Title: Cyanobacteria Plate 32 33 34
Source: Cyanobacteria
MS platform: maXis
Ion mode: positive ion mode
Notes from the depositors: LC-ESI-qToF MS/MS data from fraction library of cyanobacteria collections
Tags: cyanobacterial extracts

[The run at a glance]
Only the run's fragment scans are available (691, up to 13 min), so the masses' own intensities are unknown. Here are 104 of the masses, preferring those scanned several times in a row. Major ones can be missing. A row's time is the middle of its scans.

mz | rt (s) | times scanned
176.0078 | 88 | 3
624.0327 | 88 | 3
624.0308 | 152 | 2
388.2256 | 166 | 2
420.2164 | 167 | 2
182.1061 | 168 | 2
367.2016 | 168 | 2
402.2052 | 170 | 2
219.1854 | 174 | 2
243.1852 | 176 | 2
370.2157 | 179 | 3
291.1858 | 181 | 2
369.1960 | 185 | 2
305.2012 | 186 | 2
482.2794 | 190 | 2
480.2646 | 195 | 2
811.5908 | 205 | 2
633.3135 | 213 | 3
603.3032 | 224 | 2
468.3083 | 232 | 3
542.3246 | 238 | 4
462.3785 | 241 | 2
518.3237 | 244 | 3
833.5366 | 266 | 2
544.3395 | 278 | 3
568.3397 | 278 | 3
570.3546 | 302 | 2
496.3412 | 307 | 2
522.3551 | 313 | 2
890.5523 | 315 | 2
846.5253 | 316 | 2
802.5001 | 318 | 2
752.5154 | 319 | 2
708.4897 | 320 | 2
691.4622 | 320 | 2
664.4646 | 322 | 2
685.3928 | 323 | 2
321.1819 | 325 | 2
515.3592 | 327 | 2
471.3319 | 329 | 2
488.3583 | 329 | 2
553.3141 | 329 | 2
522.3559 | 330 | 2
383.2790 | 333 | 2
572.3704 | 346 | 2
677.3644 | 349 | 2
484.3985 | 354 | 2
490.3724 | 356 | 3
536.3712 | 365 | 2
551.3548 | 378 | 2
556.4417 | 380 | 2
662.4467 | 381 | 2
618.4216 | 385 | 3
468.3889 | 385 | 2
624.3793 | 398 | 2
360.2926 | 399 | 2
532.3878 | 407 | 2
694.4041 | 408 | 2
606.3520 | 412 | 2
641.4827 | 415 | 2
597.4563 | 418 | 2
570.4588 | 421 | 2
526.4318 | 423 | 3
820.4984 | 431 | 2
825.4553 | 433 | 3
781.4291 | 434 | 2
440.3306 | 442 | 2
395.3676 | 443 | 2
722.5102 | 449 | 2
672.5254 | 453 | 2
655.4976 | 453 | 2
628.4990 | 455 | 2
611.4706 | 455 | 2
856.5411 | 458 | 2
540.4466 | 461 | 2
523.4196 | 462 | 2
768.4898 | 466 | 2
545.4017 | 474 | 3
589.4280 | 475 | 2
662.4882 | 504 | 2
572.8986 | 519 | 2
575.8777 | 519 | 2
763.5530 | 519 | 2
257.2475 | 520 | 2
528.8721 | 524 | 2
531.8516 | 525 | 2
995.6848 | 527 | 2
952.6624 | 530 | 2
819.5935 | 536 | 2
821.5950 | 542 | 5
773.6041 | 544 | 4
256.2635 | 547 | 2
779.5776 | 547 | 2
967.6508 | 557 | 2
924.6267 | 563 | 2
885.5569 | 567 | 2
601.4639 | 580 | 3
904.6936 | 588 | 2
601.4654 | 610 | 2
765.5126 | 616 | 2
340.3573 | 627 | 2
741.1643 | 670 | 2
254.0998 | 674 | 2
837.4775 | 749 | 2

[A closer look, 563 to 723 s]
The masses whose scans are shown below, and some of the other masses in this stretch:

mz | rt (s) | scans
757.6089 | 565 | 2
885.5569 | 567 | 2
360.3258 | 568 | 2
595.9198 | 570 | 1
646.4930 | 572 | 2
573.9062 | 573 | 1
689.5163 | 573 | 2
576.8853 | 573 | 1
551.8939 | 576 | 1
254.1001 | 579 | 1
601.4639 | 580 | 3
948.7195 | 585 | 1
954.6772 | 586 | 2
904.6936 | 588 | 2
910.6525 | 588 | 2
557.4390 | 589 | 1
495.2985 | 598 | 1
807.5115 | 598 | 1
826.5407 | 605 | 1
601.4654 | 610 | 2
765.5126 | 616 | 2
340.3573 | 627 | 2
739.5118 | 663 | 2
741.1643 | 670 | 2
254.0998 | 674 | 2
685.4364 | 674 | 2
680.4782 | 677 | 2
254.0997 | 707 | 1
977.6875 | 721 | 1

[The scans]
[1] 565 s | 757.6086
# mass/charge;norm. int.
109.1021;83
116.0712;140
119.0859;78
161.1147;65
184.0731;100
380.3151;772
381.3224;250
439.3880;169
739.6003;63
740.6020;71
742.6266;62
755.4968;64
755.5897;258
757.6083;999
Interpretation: By mass alone: 119.0859 C9H11+, 116.0712 C5H10NO2+.

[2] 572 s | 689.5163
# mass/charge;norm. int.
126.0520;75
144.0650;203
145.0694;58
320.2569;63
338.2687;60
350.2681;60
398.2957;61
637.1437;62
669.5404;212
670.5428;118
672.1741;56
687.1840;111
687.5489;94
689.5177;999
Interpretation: By mass alone: 144.0650 C6H10NO3+.

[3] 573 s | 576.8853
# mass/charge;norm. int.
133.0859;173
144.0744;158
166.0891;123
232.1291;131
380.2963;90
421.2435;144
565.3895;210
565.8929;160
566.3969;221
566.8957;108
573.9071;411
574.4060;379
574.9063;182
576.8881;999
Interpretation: By mass alone: 133.0859 C6H13O3+.

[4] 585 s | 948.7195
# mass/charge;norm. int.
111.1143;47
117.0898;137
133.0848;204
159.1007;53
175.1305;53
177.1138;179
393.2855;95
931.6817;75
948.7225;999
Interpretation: Ion formula C48H102NO16+; adduct and structure open. This scan alone may not settle the call.

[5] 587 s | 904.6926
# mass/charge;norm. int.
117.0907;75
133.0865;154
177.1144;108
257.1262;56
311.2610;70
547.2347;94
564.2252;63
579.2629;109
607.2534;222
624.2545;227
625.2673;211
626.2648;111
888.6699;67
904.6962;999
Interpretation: Best ion formula, uncertain: C46H98NO15+. This scan alone may not settle the call.

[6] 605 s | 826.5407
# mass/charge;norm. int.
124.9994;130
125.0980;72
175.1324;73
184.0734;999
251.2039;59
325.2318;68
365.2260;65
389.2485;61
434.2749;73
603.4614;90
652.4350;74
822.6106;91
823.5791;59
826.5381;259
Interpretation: phosphatidylcholine; PC 40:10; C48H76NO8P; [M+H]+.
Fragment ions: 826.5381 C48H77NO8P+ (precursor); 652.4350 C36H63NO7P+ loss of C12H14O; 389.2485 C27H33O2+; 184.0734 C5H15NO4P+; 175.1324 C9H19O3+; 124.9994 C2H6O4P+

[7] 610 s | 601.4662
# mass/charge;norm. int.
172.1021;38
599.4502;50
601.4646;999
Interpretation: Best ion formula, uncertain: C32H66NaO8+. Another ion of the same compound would help confirm this.

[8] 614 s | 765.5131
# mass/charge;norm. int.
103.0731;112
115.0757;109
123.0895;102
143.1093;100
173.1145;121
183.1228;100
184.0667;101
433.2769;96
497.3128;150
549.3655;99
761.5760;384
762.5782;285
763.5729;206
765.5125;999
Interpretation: By mass alone: 115.0757 C6H11O2+.

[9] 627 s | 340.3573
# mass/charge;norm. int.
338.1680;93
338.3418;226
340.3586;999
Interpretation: Ion formula C22H46NO+; adduct and structure open. This scan alone may not settle the call.

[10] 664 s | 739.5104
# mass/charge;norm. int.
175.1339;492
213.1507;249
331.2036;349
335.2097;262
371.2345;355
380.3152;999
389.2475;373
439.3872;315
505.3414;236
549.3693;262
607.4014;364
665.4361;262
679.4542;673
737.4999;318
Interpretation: No confident match or formula.

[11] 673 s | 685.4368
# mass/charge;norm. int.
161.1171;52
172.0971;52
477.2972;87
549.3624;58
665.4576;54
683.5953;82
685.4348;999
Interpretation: Best ion formula, uncertain: C42H63NaO4P+. Another ion of the same compound would help confirm this.

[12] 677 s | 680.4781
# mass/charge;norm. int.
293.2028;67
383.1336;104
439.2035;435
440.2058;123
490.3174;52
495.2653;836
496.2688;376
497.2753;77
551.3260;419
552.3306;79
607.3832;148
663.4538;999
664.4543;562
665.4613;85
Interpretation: Likely Tris(2,4-di-tert-butylphenyl)phosphate, CC(C)(C)c1ccc(OP(=O)(Oc2ccc(C(C)(C)C)cc2C(C)(C)C)Oc2ccc(C(C)(C)C)cc2C(C)(C)C)c(C(C)(C)C)c1 (C42H63O4P, [M+NH4]+). This scan alone may not settle the call.
Fragment ions: 663.4538 C42H64O4P+ loss of NH3; 495.2653 C30H40O4P+ loss of C12H27N; 439.2035 C26H32O4P+
Chance of each structure for C42H63O4P [M+NH4]+: Tris(2,4-di-tert-butylphenyl)phosphate, CC(C)(C)c1ccc(OP(=O)(Oc2ccc(C(C)(C)C)cc2C(C)(C)C)Oc2ccc(C(C)(C)C)cc2C(C)(C)C)c(C(C)(C)C)c1, p=72%; other, p=28%

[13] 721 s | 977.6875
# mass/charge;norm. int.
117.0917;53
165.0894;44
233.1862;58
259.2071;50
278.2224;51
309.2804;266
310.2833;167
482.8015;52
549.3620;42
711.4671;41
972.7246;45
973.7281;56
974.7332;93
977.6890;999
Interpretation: By mass alone: 117.0917 C6H13O2+.

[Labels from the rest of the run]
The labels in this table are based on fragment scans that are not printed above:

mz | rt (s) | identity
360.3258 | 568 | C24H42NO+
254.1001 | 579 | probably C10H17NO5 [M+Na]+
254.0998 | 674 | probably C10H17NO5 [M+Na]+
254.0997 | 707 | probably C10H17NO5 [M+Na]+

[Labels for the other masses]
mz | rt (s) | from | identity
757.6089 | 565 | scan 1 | not assigned
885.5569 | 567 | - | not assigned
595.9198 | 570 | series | probably a PEG-type polymer or detergent, one of a series with steps of C2H4O
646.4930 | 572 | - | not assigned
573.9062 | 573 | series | probably a PEG-type polymer or detergent, one of a series with steps of C2H4O
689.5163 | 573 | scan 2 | not assigned
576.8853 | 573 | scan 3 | not assigned
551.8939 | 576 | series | probably a PEG-type polymer or detergent, one of a series with steps of C2H4O
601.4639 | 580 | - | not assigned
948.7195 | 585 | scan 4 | probably C48H102NO16+
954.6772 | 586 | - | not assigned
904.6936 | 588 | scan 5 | tentatively C46H98NO15+
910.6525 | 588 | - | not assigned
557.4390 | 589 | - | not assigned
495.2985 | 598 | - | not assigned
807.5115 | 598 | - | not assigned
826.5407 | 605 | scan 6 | PC 40:10, C48H76NO8P [M+H]+
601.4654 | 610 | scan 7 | tentatively C32H66NaO8+
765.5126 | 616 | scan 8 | not assigned
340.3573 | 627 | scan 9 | probably C22H46NO+
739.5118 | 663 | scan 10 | not assigned
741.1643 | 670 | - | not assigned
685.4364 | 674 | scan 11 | tentatively C42H63NaO4P+
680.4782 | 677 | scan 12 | likely Tris(2,4-di-tert-butylphenyl)phosphate, C42H63O4P [M+NH4]+, usually a lab contaminant
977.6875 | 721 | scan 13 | not assigned